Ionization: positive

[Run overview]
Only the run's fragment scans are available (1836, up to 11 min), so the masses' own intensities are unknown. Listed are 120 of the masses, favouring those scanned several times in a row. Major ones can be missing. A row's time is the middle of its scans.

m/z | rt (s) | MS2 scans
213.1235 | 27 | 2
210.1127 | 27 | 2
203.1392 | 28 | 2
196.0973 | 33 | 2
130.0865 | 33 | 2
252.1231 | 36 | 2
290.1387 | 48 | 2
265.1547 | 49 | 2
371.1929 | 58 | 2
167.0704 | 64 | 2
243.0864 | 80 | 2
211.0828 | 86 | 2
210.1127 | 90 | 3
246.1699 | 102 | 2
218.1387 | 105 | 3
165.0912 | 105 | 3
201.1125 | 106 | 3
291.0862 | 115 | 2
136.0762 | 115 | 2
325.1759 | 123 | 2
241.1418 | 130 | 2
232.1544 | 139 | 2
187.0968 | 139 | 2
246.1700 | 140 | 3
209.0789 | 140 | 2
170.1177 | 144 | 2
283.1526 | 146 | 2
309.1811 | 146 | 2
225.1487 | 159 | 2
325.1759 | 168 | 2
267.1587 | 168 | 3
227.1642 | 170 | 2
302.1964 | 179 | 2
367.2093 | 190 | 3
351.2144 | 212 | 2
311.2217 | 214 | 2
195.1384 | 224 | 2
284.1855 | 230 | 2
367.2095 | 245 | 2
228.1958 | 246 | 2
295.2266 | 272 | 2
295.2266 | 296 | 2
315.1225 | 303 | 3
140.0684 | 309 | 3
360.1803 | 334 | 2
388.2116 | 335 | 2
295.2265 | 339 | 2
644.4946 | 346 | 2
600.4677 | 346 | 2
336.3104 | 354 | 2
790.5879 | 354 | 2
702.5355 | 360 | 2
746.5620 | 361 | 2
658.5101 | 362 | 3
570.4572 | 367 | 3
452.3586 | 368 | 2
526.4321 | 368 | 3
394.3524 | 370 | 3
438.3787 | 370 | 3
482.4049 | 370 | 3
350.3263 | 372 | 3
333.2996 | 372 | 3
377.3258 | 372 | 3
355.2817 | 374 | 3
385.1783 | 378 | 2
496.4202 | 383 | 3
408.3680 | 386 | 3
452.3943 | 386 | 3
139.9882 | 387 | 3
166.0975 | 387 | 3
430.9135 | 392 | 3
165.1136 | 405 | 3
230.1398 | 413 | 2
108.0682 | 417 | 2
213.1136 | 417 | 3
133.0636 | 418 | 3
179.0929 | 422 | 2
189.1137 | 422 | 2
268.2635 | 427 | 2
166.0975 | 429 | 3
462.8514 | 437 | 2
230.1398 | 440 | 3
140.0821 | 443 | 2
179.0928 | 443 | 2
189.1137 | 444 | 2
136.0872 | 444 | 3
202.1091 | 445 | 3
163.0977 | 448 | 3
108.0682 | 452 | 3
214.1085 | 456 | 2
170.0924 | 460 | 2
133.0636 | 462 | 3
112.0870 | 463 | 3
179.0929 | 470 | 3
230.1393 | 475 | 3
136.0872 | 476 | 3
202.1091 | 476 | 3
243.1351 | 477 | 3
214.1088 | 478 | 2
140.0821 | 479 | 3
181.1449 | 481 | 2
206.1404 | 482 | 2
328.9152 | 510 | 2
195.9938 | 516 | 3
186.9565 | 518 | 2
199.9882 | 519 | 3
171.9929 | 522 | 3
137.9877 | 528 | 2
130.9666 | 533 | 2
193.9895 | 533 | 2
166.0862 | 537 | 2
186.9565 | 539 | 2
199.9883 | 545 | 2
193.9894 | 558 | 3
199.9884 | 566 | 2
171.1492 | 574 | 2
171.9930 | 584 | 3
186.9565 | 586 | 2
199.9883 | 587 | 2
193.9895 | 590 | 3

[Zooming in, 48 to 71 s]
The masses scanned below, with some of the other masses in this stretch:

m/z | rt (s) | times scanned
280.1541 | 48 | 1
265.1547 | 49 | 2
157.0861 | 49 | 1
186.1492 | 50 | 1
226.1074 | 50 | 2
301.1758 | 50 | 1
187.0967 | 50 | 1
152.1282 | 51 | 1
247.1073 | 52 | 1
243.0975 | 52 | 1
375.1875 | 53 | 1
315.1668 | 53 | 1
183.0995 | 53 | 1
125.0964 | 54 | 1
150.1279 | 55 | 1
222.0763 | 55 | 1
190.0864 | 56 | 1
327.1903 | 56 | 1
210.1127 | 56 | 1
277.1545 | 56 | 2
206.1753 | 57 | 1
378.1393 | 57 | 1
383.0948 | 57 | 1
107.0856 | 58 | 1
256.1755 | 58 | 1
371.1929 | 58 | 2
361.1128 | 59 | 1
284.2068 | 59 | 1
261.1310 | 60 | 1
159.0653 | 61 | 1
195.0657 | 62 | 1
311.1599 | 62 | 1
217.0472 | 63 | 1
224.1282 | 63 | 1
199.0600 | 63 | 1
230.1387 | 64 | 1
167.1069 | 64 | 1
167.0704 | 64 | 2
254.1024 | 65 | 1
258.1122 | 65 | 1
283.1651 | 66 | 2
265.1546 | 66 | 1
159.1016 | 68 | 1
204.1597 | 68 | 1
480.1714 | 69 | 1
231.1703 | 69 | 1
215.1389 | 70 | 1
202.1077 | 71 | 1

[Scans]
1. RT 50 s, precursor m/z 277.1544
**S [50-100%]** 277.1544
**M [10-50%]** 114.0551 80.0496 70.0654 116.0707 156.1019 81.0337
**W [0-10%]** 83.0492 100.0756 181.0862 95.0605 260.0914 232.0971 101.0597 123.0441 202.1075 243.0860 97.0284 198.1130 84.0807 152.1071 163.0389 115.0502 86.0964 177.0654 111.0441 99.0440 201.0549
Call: Best ion formula, uncertain: C15H21N2O3+.
Peak formulas, by exact mass:
  70.0654 C4H8N+
  80.0496 C5H6N+
  81.0337 C5H5O+
  83.0492 C5H7O+
  84.0807 C5H10N+
  86.0964 C5H12N+
  95.0605 C5H7N2+
  97.0284 C5H5O2+
  99.0440 C5H7O2+
  100.0756 C5H10NO+
  101.0597 C5H9O2+
  111.0441 C6H7O2+
  114.0551 C5H8NO2+
  115.0502 C4H7N2O2+
  116.0707 C5H10NO2+
  123.0441 C7H7O2+
  152.1071 C9H14NO+
  156.1019 C8H14NO2+
  163.0389 C9H7O3+
  177.0654 C9H9N2O2+
  181.0862 C10H13O3+ (loss of C5H8N2)
  198.1130 C10H16NO3+ (loss of C5H5N)
  232.0971 C13H14NO3+ (loss of C2H7N)
  277.1544 C15H21N2O3+ (precursor)

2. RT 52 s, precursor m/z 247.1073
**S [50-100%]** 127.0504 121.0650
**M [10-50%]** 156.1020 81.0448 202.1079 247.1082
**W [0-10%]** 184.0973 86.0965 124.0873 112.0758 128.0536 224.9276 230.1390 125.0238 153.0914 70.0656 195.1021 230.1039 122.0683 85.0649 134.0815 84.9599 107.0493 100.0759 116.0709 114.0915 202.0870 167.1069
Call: Ion C13H15N2O3+, likely [M+H]+ of C13H14N2O3; structure open.
Peak formulas, by exact mass:
  81.0448 C4H5N2+
  112.0758 C6H10NO+
  121.0650 C8H9O+
  125.0238 C6H5O3+
  127.0504 C5H7N2O2+
  153.0914 C9H13O2+ (loss of C4H2N2O)
  247.1082 C13H15N2O3+ (precursor)

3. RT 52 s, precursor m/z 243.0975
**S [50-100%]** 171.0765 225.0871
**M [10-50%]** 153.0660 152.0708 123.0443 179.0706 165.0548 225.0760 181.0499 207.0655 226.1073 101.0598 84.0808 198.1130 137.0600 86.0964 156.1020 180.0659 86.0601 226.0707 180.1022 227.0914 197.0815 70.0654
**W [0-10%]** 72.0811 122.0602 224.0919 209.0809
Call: Ion formula C10H15N2O5+; adduct and structure open.
Peak formulas, by exact mass:
  70.0654 C4H8N+
  72.0811 C4H10N+
  84.0808 C5H10N+
  86.0601 C4H8NO+
  86.0964 C5H12N+
  101.0598 C5H9O2+
  122.0602 C7H8NO+
  123.0443 C7H7O2+
  137.0600 C8H9O2+
  152.0708 C8H10NO2+ (loss of C2H5NO3)
  153.0660 C7H9N2O2+ (loss of C3H6O3)
  156.1020 C8H14NO2+ (loss of C2HNO3)
  165.0548 C9H9O3+ (loss of CH6N2O2)
  171.0765 C7H11N2O3+ (loss of C3H4O2)
  180.0659 C9H10NO3+ (loss of CH5NO2)
  181.0499 C9H9O4+ (loss of CH6N2O)
  225.0871 C10H13N2O4+ (loss of H2O)
  226.0707 C10H12NO5+ (loss of NH3)

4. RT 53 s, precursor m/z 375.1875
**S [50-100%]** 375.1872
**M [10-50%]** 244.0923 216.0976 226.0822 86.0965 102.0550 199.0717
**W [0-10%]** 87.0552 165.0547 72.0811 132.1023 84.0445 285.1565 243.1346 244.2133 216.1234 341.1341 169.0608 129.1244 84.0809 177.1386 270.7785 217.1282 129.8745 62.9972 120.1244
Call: Best ion formula, uncertain: C15H27N4O7+.
Peak formulas, by exact mass:
  72.0811 C4H10N+
  84.0445 C4H6NO+
  84.0809 C5H10N+
  86.0965 C5H12N+
  87.0552 C3H7N2O+
  102.0550 C4H8NO2+
  132.1023 C6H14NO2+
  165.0547 C9H9O3+
  169.0608 C7H9N2O3+
  177.1386 C11H17N2+
  199.0717 C8H11N2O4+
  216.0976 C8H14N3O4+
  216.1234 C10H18NO4+
  226.0822 C9H12N3O4+
  243.1346 C11H19N2O4+
  244.0923 C9H14N3O5+
  285.1565 C12H21N4O4+ (loss of C3H6O3)
  375.1872 C15H27N4O7+ (precursor)
Candidates for C15H26N4O7 [M+H]+, with the chance of each:
  Asn-Glu-Ile, CCC(C)C(NC(=O)C(CCC(=O)O)NC(=O)C(N)CC(N)=O)C(=O)O (13%)
  Glu-Asn-Ile, CCC(C)C(NC(=O)C(CC(N)=O)NC(=O)C(N)CCC(=O)O)C(=O)O (9%)
  CCC(C)C(NC(=O)C(CCC(=O)O)NC(=O)CNC(=O)CN)C(=O)O (in silico) (3%)
  CC(C)CC(NC(=O)C(CCC(=O)O)NC(=O)CNC(=O)CN)C(=O)O (in silico) (3%)
  other (72%)

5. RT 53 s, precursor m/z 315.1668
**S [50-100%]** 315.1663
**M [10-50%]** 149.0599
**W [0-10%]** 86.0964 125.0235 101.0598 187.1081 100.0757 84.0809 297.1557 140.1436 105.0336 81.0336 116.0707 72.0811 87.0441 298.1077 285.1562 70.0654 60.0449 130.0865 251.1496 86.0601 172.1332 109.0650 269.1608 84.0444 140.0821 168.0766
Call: Best ion formula, uncertain: C13H23N4O5+. A better scan would help confirm this.
Peak formulas, by exact mass:
  60.0449 C2H6NO+
  70.0654 C4H8N+
  72.0811 C4H10N+
  81.0336 C5H5O+
  84.0444 C4H6NO+
  84.0809 C5H10N+
  86.0601 C4H8NO+
  86.0964 C5H12N+
  87.0441 C4H7O2+
  100.0757 C5H10NO+
  101.0598 C5H9O2+
  105.0336 C7H5O+
  109.0650 C7H9O+
  116.0707 C5H10NO2+
  125.0235 C6H5O3+
  130.0865 C6H12NO2+
  140.0821 C6H10N3O+
  140.1436 C9H18N+
  149.0599 C9H9O2+
  168.0766 C7H10N3O2+
  172.1332 C9H18NO2+
  187.1081 C8H15N2O3+
  251.1496 C12H19N4O2+ (loss of CH2O2 + H2O)
  269.1608 C12H21N4O3+ (loss of CH2O2)
  285.1562 C12H21N4O4+ (loss of CH2O)
  297.1557 C13H21N4O4+ (loss of H2O)
  315.1663 C13H23N4O5+ (precursor)

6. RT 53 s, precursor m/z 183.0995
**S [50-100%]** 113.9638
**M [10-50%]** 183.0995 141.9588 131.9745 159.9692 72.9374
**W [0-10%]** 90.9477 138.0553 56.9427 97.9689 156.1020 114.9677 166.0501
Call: Reads as inorganic or metal-containing ion.

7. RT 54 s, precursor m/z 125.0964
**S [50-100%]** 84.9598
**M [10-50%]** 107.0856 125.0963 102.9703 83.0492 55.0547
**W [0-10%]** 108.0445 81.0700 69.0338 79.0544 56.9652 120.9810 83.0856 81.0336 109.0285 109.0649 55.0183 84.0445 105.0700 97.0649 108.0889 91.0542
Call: Ion C8H13O+, likely [M+H]+ of C8H12O; structure open. Much of the strong signal is not assigned to this ion.

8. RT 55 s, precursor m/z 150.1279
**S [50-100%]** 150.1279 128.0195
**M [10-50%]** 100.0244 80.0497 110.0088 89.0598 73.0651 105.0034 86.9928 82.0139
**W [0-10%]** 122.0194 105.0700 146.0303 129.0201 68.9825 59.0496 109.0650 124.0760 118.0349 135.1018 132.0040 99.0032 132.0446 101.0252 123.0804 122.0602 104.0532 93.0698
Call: Best ion formula, uncertain: C10H16N+. This spectrum alone may not be enough to confirm it. Much of the strong signal is not assigned to this ion.

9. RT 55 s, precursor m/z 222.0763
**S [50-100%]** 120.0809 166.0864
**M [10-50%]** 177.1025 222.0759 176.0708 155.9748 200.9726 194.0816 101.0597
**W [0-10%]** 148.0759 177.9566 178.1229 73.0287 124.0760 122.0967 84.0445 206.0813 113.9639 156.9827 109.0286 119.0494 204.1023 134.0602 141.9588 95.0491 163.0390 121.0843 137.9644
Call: Likely 2-(oxaldehydoylamino)-3-phenylpropanoic acid, O=CC(=O)NC(Cc1ccccc1)C(=O)O (C11H11NO4, [M+H]+). Class: Carboxylic acids and derivatives.
Peak formulas, by exact mass:
  73.0287 C3H5O2+
  84.0445 C4H6NO+
  95.0491 C6H7O+
  101.0597 C5H9O2+
  109.0286 C6H5O2+
  119.0494 C8H7O+
  120.0809 C8H10N+ phenylalanine immonium
  122.0967 C8H12N+ (loss of C3O4)
  124.0760 C7H10NO+ (loss of C4H2O3)
  134.0602 C8H8NO+ (loss of C3H4O3)
  148.0759 C9H10NO+ (loss of C2H2O3)
  163.0390 C9H7O3+ (loss of C2H5NO)
  166.0864 C9H12NO2+ (piece *NC(Cc1ccccc1)C(=O)O)
  176.0708 C10H10NO2+ (loss of CH2O2)
  194.0816 C10H12NO3+ (loss of CO)
  222.0759 C11H12NO4+ (precursor)
Candidates for C11H11NO4 [M+H]+, with the chance of each:
  2-(oxaldehydoylamino)-3-phenylpropanoic acid, O=CC(=O)NC(Cc1ccccc1)C(=O)O (71%)
  other (29%)

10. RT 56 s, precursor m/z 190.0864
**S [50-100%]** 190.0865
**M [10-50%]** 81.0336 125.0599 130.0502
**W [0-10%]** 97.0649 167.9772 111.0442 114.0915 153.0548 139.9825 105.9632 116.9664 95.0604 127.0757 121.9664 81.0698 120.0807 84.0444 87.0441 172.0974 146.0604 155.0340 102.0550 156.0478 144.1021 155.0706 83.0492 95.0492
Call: Ion C11H12NO2+, likely [M+H]+ of C11H11NO2; structure open.
Peak formulas, by exact mass:
  81.0336 C5H5O+
  81.0698 C6H9+
  83.0492 C5H7O+
  84.0444 C4H6NO+
  87.0441 C4H7O2+
  95.0492 C6H7O+ (loss of C5H5NO)
  97.0649 C6H9O+ (loss of C5H3NO)
  102.0550 C4H8NO2+ (loss of C7H4)
  111.0442 C6H7O2+ (loss of C5H5N)
  120.0807 C8H10N+ (loss of C3H2O2)
  125.0599 C7H9O2+ (loss of C4H3N)
  146.0604 C9H8NO+ (loss of C2H4O)
  190.0865 C11H12NO2+ (precursor)

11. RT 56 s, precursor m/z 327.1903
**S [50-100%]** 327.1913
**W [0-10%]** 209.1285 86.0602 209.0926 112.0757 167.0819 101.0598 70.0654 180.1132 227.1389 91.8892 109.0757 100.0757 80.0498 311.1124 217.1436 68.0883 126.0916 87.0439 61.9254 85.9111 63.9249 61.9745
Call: Best ion formula, uncertain: C16H27N2O5+. A better scan would help confirm this.
Peak formulas, by exact mass:
  70.0654 C4H8N+
  80.0498 C5H6N+
  86.0602 C4H8NO+
  87.0439 C4H7O2+
  100.0757 C5H10NO+
  101.0598 C5H9O2+
  109.0757 C6H9N2+
  112.0757 C6H10NO+
  126.0916 C7H12NO+
  167.0819 C8H11N2O2+
  209.0926 C10H13N2O3+
  209.1285 C11H17N2O2+
  217.1436 C11H21O4+
  227.1389 C11H19N2O3+
  327.1913 C16H27N2O5+ (precursor)
Candidates for C16H26N2O5 [M+H]+, with the chance of each:
  CC(C)(C)OC(=O)N1CCCC(C(=O)N2CCCC2C(=O)O)C1 (27%)
  other (73%)

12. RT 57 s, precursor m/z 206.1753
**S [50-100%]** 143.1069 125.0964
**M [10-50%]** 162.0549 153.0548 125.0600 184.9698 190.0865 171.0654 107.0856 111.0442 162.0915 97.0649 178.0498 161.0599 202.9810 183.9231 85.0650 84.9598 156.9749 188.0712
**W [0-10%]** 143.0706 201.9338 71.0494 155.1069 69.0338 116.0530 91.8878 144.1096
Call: Ion C10H24NO3+, likely [M+NH4]+ of C10H20O3; structure open.

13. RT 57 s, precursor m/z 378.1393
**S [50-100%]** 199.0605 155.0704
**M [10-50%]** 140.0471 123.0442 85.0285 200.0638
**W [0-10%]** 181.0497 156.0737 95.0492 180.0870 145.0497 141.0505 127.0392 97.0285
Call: [M+NH4]+ of C15H20O10: Glucosyringic acid, COc1cc(C(=O)O)cc(OC)c1OC1OC(CO)C(O)C(O)C1O, or an isomer much like it. Class: Tannins.
Peak formulas, by exact mass:
  85.0285 C4H5O2+
  95.0492 C6H7O+
  123.0442 C7H7O2+
  127.0392 C6H7O3+
  140.0471 C7H8O3+•
  145.0497 C6H9O4+
  155.0704 C8H11O3+
  180.0870 C6H14NO5+
  181.0497 C9H9O4+
  199.0605 C9H11O5+
Candidates for C15H20O10 [M+NH4]+, with the chance of each:
  Glucosyringic acid, COc1cc(C(=O)O)cc(OC)c1OC1OC(CO)C(O)C(O)C1O (40%)
  Benzoic acid + 1O, 2MeO, O-Hex, COc1cc(C(=O)OC2OC(CO)C(O)C(O)C2O)cc(OC)c1O (12%)
  other (48%)

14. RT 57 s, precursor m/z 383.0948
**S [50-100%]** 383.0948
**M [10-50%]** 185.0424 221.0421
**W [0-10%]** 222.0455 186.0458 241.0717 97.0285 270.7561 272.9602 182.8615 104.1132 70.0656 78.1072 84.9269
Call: Comes out with scan 13, and the two masses fit one molecule, C15H20O10, as [M+NH4]+ there and [M+Na]+ here. That would make the ion C15H20NaO10+.
Peak formulas, by exact mass:
  97.0285 C5H5O2+
  185.0424 C6H10NaO5+
  221.0421 C9H10NaO5+
  241.0717 C11H13O6+
  383.0948 C15H20NaO10+ (precursor)
Candidates for C15H20O10 [M+Na]+, with the chance of each:
  Benzoic acid + 1O, 2MeO, O-Hex, COc1cc(C(=O)OC2OC(CO)C(O)C(O)C2O)cc(OC)c1O (11%)
  Glucosyringic acid, COc1cc(C(=O)O)cc(OC)c1OC1OC(CO)C(O)C(O)C1O (10%)
  COc1cc(C(=O)OC2OC(CO)C(O)C(O)C2O)cc(O)c1OC (5%)
  other (74%)

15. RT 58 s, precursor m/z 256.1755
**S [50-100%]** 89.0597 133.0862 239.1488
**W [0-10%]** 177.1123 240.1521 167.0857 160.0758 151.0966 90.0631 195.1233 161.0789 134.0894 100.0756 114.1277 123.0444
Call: Likely pentaethylene glycol, OCCOCCOCCOCCOCCO (C10H22O6, [M+NH4]+). Class: Organooxygen compounds.
Peak formulas, by exact mass:
  89.0597 C4H9O2+ (piece *CCOCCO)
  133.0862 C6H13O3+ (piece *CCOCCOCCO)
  151.0966 C6H15O4+ (piece *OCCOCCOCCO)
  177.1123 C8H17O4+ (piece *CCOCCOCCOCCO)
  195.1233 C8H19O5+ (piece *OCCOCCOCCOCCO)
  239.1488 C10H23O6+ (loss of NH3)
Candidates for C10H22O6 [M+NH4]+, with the chance of each:
  pentaethylene glycol, OCCOCCOCCOCCOCCO (90%)
  other (10%)

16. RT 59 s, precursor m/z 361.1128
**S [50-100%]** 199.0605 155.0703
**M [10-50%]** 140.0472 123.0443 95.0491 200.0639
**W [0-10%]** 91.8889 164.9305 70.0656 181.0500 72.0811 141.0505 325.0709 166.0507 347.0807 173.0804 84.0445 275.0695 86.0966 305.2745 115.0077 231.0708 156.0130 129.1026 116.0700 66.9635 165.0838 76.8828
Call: Comes out with scan 13, and together they fit one molecule, C15H20O10, as [M+NH4]+ there and [M+H]+ here. That would make the ion C15H21O10+.
Peak formulas, by exact mass:
  95.0491 C6H7O+
  123.0443 C7H7O2+
  140.0472 C7H8O3+•
  155.0703 C8H11O3+
  173.0804 C8H13O4+
  181.0500 C9H9O4+
  199.0605 C9H11O5+
  231.0708 C6H15O9+
Candidates for C15H20O10 [M+H]+, with the chance of each:
  Benzoic acid + 1O, 2MeO, O-Hex, COc1cc(C(=O)OC2OC(CO)C(O)C(O)C2O)cc(OC)c1O (29%)
  Glucosyringic acid, COc1cc(C(=O)O)cc(OC)c1OC1OC(CO)C(O)C(O)C1O (13%)
  other (58%)

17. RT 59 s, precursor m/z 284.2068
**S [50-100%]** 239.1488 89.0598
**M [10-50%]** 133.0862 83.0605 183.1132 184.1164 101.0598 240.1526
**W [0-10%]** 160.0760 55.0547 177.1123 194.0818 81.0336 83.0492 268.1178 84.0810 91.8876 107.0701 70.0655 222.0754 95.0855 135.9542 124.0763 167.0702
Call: Ion C12H30NO6+, likely [M+NH4]+ of C12H26O6; structure open. Class: Organooxygen compounds. A better scan would help confirm this.
Peak formulas, by exact mass:
  55.0547 C4H7+
  81.0336 C5H5O+
  83.0492 C5H7O+
  89.0598 C4H9O2+
  95.0855 C7H11+
  101.0598 C5H9O2+
  107.0701 C4H11O3+
  133.0862 C6H13O3+
  239.1488 C10H23O6+ (loss of C2H7N)
Candidates for C12H26O6 [M+NH4]+, with the chance of each:
  3,6,9,12,15-Pentaoxaheptadecan-1-ol, CCOCCOCCOCCOCCOCCO (49%)
  other (51%)

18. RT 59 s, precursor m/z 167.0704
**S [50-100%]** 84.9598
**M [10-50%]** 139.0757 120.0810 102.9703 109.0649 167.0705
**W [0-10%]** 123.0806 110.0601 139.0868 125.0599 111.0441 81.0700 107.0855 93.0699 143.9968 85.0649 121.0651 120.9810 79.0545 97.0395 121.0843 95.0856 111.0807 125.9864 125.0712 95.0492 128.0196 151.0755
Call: Losses from the precursor: CO to 139.0757. Fragments with one fitting formula: 125.0599 C7H9O2+, 123.0806 C8H11O+, 111.0441 C6H7O2+, 110.0601 C6H8NO+, 109.0649 C7H9O+, 107.0855 C8H11+, 81.0700 C6H9+. Formula: undetermined. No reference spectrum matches.

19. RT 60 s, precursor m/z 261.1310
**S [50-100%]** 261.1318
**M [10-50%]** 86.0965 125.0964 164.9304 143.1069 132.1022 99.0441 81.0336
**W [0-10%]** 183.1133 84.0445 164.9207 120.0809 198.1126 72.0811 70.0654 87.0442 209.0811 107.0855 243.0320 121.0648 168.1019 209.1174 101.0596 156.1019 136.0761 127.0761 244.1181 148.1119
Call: Appears at about the same time as scan 15, and together they fit one molecule, C10H22O6, as [M+NH4]+ there and [M+Na]+ here. From this scan alone: Fragments with one fitting formula: 136.0761 C8H10NO+, 132.1022 C6H14NO2+, 125.0964 C8H13O+, 121.0648 C8H9O+, 120.0809 C8H10N+, 107.0855 C8H11+, 86.0965 C5H12N+, 84.0445 C4H6NO+, 81.0336 C5H5O+, 72.0811 C4H10N+, 70.0654 C4H8N+. Formula: undetermined. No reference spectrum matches.

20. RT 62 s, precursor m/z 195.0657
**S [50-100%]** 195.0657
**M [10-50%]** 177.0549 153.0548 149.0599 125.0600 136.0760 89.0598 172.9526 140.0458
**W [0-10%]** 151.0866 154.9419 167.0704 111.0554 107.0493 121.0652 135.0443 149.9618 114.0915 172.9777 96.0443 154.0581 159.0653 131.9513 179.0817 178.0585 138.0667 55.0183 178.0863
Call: Ion C10H11O4+, likely [M+H]+ of C10H10O4; structure open.
Peak formulas, by exact mass:
  55.0183 C3H3O+
  107.0493 C7H7O+ (loss of C3H4O3)
  121.0652 C8H9O+ (loss of C2H2O3)
  125.0600 C7H9O2+ (loss of C3H2O2)
  135.0443 C8H7O2+ (loss of C2H4O2)
  149.0599 C9H9O2+ (loss of CH2O2)
  153.0548 C8H9O3+ (loss of C2H2O)
  167.0704 C9H11O3+ (loss of CO)
  177.0549 C10H9O3+ (loss of H2O)
  195.0657 C10H11O4+ (precursor)

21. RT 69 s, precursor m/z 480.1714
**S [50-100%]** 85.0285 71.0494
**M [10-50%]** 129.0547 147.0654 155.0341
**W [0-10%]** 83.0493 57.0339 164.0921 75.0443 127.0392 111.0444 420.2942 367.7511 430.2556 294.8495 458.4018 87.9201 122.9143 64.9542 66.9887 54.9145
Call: Ion C19H30NO13+, likely [M+NH4]+ of C19H26O13; structure open. Class: Organooxygen compounds.
Peak formulas, by exact mass:
  57.0339 C3H5O+
  71.0494 C4H7O+
  75.0443 C3H7O2+
  83.0493 C5H7O+
  85.0285 C4H5O2+
  111.0444 C6H7O2+
  127.0392 C6H7O3+
  129.0547 C6H9O3+
  147.0654 C6H11O4+
  155.0341 C7H7O4+
  164.0921 C6H14NO4+

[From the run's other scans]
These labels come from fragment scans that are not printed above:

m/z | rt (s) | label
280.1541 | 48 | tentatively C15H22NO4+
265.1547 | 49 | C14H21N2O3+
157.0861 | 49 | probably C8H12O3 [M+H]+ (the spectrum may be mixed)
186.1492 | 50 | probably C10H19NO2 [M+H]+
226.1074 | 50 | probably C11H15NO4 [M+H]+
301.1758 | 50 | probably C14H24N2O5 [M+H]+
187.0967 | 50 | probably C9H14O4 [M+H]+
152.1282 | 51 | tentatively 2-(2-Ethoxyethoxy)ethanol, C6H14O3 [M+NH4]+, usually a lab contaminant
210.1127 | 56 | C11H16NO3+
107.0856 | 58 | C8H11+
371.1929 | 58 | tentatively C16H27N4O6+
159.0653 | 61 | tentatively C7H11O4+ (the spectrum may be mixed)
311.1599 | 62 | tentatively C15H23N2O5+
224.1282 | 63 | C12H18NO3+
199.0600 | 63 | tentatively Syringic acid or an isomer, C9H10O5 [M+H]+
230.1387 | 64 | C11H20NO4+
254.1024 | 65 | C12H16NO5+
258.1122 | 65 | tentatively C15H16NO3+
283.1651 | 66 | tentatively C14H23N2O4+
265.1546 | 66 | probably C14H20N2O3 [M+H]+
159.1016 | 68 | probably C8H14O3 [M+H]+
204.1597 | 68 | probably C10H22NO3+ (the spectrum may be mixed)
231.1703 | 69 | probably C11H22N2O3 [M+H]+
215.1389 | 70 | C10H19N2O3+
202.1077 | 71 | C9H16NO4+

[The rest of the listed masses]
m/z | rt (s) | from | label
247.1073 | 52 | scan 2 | probably C13H14N2O3 [M+H]+
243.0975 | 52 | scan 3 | C10H15N2O5+
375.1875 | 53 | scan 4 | tentatively C15H27N4O7+
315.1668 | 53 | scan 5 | tentatively C13H23N4O5+
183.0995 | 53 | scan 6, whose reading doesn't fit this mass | not assigned
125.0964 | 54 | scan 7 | probably C8H12O [M+H]+ (the spectrum may be mixed)
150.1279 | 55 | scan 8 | tentatively C10H16N+ (the spectrum may be mixed)
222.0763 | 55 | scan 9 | likely 2-(oxaldehydoylamino)-3-phenylpropanoic acid, C11H11NO4 [M+H]+
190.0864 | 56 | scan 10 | probably C11H11NO2 [M+H]+
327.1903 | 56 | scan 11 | tentatively C16H27N2O5+
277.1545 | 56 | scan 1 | tentatively C15H21N2O3+
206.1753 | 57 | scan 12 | probably C10H20O3 [M+NH4]+
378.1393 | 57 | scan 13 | Glucosyringic acid or an isomer, C15H20O10 [M+NH4]+
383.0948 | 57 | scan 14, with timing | probably [M+Na]+ of the molecule that gives 378.1393 (Glucosyringic acid or an isomer)
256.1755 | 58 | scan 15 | likely pentaethylene glycol, C10H22O6 [M+NH4]+, usually a lab contaminant
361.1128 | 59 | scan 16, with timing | probably [M+H]+ of the molecule that gives 378.1393 (Glucosyringic acid or an isomer)
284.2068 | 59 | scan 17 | probably C12H26O6 [M+NH4]+
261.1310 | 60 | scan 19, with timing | probably [M+Na]+ of the molecule that gives 256.1755 (likely pentaethylene glycol), usually a lab contaminant
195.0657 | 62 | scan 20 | probably C10H10O4 [M+H]+
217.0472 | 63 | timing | probably [M+Na]+ of the molecule that gives 195.0657 (C10H10O4)
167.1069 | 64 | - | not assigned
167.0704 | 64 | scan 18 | not assigned
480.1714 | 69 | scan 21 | probably C19H26O13 [M+NH4]+

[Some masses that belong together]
- At 57 s, 3 masses probably come from one molecule, Glucosyringic acid or an isomer (C15H20O10): 378.1393 [M+NH4]+, 361.1128 [M+H]+ and 383.0948 [M+Na]+.
- At 58 s, 2 masses probably come from one molecule, likely pentaethylene glycol (C10H22O6), usually a lab contaminant: 256.1755 [M+NH4]+ and 261.1310 [M+Na]+.
- At 62 s, 2 masses probably come from one molecule, C10H10O4: 195.0657 [M+H]+ and 217.0472 [M+Na]+.